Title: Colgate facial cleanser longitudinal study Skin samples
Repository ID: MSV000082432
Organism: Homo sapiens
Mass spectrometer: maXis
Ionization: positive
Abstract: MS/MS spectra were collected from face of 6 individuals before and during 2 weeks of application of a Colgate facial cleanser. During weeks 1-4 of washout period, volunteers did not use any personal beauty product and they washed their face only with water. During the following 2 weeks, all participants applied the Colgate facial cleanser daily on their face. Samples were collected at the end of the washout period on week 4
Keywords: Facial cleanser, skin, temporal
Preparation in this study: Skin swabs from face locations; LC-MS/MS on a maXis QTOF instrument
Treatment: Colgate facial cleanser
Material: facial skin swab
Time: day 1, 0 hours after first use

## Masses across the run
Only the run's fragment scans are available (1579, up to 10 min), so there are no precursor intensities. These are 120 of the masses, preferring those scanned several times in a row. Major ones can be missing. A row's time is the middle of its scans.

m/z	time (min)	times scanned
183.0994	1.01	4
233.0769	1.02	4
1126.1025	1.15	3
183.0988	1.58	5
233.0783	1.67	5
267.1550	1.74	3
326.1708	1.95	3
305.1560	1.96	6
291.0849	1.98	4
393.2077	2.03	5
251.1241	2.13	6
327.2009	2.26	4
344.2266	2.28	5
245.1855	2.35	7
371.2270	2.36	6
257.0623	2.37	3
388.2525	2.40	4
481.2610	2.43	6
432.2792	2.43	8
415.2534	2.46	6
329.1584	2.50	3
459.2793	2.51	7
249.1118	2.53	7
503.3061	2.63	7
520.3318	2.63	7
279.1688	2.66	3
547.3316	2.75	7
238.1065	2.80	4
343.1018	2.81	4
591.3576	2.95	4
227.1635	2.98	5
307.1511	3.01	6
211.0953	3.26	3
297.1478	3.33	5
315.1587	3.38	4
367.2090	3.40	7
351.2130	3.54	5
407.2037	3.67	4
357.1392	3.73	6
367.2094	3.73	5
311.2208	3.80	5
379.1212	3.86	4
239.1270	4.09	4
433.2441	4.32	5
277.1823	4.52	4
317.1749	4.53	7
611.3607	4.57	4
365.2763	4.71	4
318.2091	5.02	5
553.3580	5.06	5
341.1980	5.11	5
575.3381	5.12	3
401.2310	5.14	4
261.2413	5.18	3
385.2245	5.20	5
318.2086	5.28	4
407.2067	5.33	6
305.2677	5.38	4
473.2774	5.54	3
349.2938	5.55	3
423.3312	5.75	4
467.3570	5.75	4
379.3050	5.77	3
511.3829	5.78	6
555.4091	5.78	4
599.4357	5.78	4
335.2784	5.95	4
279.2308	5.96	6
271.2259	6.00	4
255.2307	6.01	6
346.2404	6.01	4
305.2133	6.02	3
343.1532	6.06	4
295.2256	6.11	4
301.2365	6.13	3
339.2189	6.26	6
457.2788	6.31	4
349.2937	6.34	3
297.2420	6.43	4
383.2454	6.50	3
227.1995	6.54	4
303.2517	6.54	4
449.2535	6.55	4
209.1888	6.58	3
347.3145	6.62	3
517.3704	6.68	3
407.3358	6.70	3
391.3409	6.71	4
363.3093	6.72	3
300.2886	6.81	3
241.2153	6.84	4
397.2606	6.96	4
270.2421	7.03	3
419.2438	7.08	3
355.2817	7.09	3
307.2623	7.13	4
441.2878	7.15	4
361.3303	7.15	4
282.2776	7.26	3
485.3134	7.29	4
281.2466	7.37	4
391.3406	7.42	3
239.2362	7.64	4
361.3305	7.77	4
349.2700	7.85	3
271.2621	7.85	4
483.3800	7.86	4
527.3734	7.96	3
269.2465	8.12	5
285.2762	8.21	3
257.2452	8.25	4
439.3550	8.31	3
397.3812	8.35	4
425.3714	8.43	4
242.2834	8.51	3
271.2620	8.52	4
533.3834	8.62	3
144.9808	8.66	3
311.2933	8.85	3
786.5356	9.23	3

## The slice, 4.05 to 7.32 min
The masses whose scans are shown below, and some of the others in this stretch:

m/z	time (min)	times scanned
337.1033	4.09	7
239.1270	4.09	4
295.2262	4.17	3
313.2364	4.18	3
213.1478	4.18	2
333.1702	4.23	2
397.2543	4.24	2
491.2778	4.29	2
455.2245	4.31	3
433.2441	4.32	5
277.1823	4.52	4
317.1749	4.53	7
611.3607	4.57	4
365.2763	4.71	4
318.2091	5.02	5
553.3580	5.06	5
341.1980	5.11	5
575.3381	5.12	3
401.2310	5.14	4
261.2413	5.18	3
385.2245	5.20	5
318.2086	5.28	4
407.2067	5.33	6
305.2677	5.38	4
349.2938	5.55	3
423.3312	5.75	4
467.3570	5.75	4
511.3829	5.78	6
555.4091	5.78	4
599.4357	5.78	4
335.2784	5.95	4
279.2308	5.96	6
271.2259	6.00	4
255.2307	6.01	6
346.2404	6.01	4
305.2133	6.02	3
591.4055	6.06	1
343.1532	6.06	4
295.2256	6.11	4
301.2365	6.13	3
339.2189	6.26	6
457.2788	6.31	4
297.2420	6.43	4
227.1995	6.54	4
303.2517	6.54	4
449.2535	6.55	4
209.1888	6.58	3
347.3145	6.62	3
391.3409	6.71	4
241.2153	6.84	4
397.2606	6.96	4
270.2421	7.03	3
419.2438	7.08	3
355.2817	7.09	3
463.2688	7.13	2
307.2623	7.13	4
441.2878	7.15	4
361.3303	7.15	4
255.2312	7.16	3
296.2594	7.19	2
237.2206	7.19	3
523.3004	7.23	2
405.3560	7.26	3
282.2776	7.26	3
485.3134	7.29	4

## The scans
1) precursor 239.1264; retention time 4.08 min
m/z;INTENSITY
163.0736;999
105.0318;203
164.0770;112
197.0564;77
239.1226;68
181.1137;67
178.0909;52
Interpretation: The ion is C13H19O4+. This scan alone may not settle the call. Some main peaks are unassigned, so the spectrum may be mixed.

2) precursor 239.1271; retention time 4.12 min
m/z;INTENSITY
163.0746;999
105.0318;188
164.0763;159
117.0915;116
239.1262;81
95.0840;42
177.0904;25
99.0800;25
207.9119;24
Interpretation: Likely formula C13H18O4 ([M+H]+, ion C13H19O4+). (p = 0.91). Likely class: Benzene and substituted derivatives. This scan alone may not settle the call.
Peaks: 117.0915 C6H13O2+; 163.0746 C10H11O2+; 239.1262 C13H19O4+ precursor
Candidates for C13H18O4 [M+H]+, with the chance of each: 17% 1-(2-hydroxypropoxy)propan-2-yl benzoate, CC(O)COCC(C)OC(=O)c1ccccc1; 8% 1-(1-hydroxypropan-2-yloxy)propan-2-yl benzoate, CC(CO)OCC(C)OC(=O)c1ccccc1; 8% 2-(2-hydroxypropoxy)propyl benzoate, CC(O)COC(C)COC(=O)c1ccccc1; 5% 3-(3-hydroxypropoxy)propyl benzoate, O=C(OCCCOCCCO)c1ccccc1; 4% 2-(1-hydroxypropan-2-yloxy)propyl benzoate, CC(CO)OC(C)COC(=O)c1ccccc1; 58% not listed

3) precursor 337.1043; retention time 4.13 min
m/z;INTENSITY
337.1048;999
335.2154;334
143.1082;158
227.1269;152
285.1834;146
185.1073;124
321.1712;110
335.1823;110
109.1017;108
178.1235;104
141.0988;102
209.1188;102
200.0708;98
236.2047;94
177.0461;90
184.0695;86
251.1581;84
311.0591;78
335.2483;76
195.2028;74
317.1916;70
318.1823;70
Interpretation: The ion is C18H18NaO5+. This ion alone may not settle the call.

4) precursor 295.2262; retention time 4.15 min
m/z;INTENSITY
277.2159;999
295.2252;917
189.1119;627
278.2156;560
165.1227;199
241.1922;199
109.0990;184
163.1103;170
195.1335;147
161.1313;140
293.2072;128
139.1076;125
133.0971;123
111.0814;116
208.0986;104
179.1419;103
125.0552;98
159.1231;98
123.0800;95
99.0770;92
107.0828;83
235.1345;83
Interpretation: The ion is C18H31O3+.

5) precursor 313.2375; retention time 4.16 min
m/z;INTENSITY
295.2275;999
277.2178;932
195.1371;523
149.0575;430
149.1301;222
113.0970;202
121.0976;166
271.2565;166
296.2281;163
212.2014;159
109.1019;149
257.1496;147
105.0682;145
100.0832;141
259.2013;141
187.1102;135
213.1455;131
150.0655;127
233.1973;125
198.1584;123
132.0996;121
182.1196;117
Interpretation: Likely formula C18H32O4 ([M+H]+, ion C18H33O4+). Some main peaks are unassigned, so the spectrum may be mixed.

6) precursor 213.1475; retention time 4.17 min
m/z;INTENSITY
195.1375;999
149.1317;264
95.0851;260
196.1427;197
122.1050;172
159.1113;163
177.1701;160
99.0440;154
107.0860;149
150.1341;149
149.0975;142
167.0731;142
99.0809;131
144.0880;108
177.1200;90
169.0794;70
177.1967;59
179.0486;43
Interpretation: Likely formula C12H20O3 ([M+H]+, ion C12H21O3+). (p = 0.88).
Peaks: 95.0851 C7H11+; 99.0440 C5H7O2+; 99.0809 C6H11O+; 107.0860 C8H11+; 149.1317 C11H17+; 195.1375 C12H19O2+

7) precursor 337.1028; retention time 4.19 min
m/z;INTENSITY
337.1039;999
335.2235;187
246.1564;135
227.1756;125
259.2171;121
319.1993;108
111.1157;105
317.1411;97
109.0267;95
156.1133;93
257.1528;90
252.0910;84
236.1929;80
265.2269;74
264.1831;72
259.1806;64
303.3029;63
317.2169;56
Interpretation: The ion is C18H18NaO5+. This ion alone may not settle the call.

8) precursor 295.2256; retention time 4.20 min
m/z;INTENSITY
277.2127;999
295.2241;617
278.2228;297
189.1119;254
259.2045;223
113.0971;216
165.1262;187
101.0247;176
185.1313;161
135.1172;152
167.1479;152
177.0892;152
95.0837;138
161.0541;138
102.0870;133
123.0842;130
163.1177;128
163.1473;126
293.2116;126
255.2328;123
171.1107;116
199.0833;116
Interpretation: Appears at about the same time as scan 5, and the two masses fit one molecule, C18H32O4, as [M+H]+ there and [M+H-H2O]+ here. So this ion is probably C18H31O3+.

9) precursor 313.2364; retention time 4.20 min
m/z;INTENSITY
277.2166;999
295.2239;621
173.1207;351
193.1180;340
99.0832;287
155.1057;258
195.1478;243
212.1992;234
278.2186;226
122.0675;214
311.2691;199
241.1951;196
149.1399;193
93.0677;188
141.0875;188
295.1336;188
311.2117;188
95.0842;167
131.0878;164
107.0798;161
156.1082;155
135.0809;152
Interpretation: Likely formula C18H32O4 ([M+H]+, ion C18H33O4+). Some main peaks are unassigned, so the spectrum may be mixed.

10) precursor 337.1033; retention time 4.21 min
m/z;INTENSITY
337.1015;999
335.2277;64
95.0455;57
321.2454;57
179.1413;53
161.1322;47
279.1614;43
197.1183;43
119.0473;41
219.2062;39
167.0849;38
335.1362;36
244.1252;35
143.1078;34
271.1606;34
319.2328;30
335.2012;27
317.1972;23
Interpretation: Ion formula probably C18H18NaO5+. This ion alone may not settle the call.

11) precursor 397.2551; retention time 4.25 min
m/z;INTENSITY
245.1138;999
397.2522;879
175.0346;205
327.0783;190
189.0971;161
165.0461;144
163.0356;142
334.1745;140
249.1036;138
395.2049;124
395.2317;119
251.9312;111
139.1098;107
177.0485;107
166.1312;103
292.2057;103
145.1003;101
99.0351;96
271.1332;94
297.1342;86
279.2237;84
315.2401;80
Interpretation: Ion formula probably C20H38NaO6+. This ion alone may not settle the call.

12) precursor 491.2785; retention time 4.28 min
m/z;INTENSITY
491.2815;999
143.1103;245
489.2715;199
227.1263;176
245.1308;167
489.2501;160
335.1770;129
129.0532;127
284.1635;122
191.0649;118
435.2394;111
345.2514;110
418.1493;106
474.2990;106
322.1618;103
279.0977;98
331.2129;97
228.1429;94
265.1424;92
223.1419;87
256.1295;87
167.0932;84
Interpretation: Ion formula probably C22H44NaO10+. This ion alone may not settle the call.

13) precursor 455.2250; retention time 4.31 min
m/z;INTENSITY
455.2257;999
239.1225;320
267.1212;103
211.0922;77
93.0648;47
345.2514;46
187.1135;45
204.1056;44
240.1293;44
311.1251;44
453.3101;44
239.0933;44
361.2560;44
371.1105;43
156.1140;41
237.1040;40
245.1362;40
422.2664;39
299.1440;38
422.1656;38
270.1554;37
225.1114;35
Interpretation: Ion formula probably C21H36NaO9+. This ion alone may not settle the call.

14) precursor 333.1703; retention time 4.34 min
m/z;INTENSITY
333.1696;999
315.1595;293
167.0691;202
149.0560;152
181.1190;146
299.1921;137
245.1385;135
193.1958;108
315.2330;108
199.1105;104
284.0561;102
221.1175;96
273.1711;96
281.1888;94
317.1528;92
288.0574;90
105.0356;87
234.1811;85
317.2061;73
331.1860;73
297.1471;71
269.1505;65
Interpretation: Ion formula probably C19H25O5+. The call may need more than this one scan.

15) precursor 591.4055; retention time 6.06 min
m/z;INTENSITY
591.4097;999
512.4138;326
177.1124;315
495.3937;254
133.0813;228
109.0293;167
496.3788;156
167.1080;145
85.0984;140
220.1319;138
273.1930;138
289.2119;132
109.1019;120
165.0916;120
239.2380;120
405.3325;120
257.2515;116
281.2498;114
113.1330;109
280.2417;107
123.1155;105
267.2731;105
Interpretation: By mass alone: 113.1330 C8H17+, 109.1019 C8H13+, 109.0293 C6H5O2+.

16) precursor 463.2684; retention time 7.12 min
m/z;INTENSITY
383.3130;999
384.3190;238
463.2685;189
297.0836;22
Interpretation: [M+Na]+ of C21H44O7S; probably 2-[2-(2-pentadecoxyethoxy)ethoxy]ethyl hydrogen sulfate, CCCCCCCCCCCCCCCOCCOCCOCCOS(=O)(=O)O or a near isomer. (p = 0.71). Likely class: Organic sulfuric acids and derivatives.
Peaks: 383.3130 C21H44NaO4+; 463.2685 C21H44NaO7S+ precursor

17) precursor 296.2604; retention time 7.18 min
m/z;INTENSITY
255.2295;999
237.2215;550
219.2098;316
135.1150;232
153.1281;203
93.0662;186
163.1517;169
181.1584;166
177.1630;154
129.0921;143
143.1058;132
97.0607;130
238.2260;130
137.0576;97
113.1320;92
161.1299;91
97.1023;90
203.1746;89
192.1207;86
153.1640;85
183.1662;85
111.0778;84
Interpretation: By mass alone: 153.1640 C11H21+, 153.1281 C10H17O+, 129.0921 C7H13O2+, 113.1320 C8H17+, 97.1023 C7H13+.

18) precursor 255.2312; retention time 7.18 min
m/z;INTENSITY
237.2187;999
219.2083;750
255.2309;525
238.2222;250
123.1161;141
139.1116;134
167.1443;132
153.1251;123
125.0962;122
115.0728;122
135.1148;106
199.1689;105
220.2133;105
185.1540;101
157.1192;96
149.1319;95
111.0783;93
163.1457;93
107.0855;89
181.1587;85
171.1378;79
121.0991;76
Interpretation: The ion is C16H31O2+. This scan alone may not settle the call.

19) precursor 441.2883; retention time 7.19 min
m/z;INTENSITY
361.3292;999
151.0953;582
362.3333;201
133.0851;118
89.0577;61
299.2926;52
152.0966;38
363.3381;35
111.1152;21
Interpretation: Appears at about the same time as scan 16, and together they fit one molecule, C21H44O7S, as [M+Na]+ there and [M+H]+ here. [M+H]+ of C21H44O7S; a weak lead is 2-[2-(2-pentadecoxyethoxy)ethoxy]ethyl hydrogen sulfate, CCCCCCCCCCCCCCCOCCOCCOCCOS(=O)(=O)O or something close to it. (p = 0.63). Likely class: Organic sulfuric acids and derivatives.
Peaks: 133.0851 C6H13O3+; 151.0953 C6H15O4+; 299.2926 C19H39O2+; 361.3292 C21H45O4+

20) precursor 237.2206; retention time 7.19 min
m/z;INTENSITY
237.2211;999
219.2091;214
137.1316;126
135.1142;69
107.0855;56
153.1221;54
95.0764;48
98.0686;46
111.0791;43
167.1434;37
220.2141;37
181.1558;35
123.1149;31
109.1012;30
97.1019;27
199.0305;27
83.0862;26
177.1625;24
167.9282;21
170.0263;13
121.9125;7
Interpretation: Likely formula C16H28O ([M+H]+, ion C16H29O+). (p = 0.85).
Peaks: 83.0862 C6H11+; 97.1019 C7H13+; 107.0855 C8H11+; 109.1012 C8H13+; 111.0791 C7H11O+; 137.1316 C10H17+; 167.1434 C11H19O+; 177.1625 C13H21+; 219.2091 C16H27+; 237.2211 C16H29O+ precursor
Candidates for C16H28O [M+H]+, with the chance of each: 22% Ambroxide, CC1(C)CCCC2(C)C1CCC1(C)OCCC12; 78% not listed

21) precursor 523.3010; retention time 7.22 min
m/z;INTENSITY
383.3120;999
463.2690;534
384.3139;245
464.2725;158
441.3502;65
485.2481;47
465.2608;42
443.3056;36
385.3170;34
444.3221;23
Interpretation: Ranked ion formulas (unconfirmed): C27H43N2O8+ 0.08.

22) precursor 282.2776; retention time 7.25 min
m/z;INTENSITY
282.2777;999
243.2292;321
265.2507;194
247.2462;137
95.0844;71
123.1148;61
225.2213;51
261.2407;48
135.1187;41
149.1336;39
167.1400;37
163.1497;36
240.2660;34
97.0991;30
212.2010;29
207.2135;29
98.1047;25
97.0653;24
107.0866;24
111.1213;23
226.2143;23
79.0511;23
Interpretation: Ion formula probably C18H36NO+.

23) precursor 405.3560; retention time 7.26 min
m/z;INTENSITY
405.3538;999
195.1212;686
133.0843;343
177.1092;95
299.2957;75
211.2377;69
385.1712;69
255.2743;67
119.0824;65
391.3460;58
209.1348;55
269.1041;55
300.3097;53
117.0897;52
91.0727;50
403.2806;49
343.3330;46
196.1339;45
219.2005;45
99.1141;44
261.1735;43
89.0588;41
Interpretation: Likely formula C23H48O5 ([M+H]+, ion C23H49O5+). (p = 0.90).
Peaks: 117.0897 C6H13O2+; 195.1212 C8H19O5+; 299.2957 C19H39O2+; 405.3538 C23H49O5+ precursor

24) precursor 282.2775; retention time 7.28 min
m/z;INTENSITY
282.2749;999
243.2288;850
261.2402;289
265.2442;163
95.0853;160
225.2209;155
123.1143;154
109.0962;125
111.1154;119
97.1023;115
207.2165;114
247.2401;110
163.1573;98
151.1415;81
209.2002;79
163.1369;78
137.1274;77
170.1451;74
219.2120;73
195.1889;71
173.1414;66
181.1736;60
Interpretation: Neutral losses: H2O + NH3 to 247.2401. By mass alone: 111.1154 C8H15+, 95.0853 C7H11+.

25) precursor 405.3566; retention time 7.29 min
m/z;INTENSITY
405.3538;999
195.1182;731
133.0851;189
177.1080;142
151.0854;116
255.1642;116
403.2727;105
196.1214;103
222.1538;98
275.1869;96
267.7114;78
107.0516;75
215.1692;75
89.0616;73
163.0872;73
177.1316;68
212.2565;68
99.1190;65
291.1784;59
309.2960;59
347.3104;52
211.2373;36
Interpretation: Ion formula probably C23H49O5+.

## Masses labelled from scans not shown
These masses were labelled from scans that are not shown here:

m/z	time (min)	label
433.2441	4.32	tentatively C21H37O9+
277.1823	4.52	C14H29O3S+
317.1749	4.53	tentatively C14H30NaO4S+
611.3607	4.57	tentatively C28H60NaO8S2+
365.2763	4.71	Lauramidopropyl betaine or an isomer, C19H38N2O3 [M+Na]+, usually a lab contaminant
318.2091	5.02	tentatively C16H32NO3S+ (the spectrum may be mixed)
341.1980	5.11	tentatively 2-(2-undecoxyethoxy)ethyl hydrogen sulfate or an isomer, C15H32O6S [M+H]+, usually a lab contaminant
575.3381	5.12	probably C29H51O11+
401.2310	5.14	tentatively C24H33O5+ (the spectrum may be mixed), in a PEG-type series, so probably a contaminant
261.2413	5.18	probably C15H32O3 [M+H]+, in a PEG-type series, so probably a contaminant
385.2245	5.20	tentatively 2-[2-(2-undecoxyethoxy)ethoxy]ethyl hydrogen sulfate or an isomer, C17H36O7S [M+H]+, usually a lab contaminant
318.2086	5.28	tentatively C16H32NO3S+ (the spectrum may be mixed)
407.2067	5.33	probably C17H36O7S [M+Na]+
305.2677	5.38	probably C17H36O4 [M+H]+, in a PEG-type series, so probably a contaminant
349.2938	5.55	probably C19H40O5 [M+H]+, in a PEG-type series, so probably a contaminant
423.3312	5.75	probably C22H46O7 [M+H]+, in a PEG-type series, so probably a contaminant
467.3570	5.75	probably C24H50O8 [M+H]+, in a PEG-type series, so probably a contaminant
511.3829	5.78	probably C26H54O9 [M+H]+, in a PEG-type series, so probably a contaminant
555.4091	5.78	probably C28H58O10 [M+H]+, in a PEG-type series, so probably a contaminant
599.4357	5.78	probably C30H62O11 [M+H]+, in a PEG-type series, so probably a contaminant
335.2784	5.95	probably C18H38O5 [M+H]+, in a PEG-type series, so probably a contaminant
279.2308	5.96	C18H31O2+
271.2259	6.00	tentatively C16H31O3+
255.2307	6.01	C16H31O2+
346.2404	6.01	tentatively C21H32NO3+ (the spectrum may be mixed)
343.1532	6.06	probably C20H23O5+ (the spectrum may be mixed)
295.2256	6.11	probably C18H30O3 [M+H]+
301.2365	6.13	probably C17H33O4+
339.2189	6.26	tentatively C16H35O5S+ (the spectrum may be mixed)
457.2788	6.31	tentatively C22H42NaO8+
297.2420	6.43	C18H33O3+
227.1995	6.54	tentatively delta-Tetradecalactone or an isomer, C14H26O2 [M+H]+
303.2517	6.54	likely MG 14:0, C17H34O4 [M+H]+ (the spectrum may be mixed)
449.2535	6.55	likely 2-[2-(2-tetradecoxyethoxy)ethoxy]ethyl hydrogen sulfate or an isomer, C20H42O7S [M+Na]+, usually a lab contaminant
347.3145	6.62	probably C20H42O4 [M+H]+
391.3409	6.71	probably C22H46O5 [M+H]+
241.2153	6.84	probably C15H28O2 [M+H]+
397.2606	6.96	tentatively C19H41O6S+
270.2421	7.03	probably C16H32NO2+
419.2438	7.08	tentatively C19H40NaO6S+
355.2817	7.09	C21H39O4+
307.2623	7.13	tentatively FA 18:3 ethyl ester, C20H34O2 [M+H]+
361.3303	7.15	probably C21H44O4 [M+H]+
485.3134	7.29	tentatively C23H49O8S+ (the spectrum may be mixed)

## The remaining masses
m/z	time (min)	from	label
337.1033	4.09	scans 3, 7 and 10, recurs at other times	probably C18H18NaO5+ (perhaps background, or a peak's tail)
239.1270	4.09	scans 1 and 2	probably C13H18O4 [M+H]+
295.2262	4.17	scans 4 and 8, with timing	probably [M+H-H2O]+ of the molecule that gives 313.2364 (C18H32O4)
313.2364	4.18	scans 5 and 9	probably C18H32O4 [M+H]+ (the spectrum may be mixed)
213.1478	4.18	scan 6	probably C12H20O3 [M+H]+
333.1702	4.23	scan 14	tentatively C19H25O5+
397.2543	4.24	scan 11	tentatively C20H38NaO6+
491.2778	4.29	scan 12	tentatively C22H44NaO10+
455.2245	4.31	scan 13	tentatively C21H36NaO9+
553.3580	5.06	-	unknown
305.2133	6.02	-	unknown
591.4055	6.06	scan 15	unknown
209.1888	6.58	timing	probably [M+H-H2O]+ of the molecule that gives 227.1995 (tentatively delta-Tetradecalactone or an isomer)
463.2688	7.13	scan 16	likely 2-[2-(2-pentadecoxyethoxy)ethoxy]ethyl hydrogen sulfate or an isomer, C21H44O7S [M+Na]+, usually a lab contaminant
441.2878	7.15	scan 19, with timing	probably [M+H]+ of the molecule that gives 463.2688 (C21H44O7S), usually a lab contaminant
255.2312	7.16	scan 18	probably C16H31O2+
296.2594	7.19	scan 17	unknown
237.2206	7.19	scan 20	probably C16H28O [M+H]+
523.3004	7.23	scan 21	unknown
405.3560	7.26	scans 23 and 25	probably C23H48O5 [M+H]+
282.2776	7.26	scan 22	tentatively C18H36NO+

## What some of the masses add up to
- At 4.18 min, 2 masses probably come from one molecule, C18H32O4: 313.2364 [M+H]+ and 295.2262 [M+H-H2O]+.
- At 6.54 min, 2 masses probably come from one molecule, tentatively delta-Tetradecalactone or an isomer (C14H26O2): 227.1995 [M+H]+ and 209.1888 [M+H-H2O]+.
- At 7.13 min, 2 masses probably come from one molecule, likely 2-[2-(2-pentadecoxyethoxy)ethoxy]ethyl hydrogen sulfate or an isomer (C21H44O7S), usually a lab contaminant: 463.2688 [M+Na]+ and 441.2878 [M+H]+.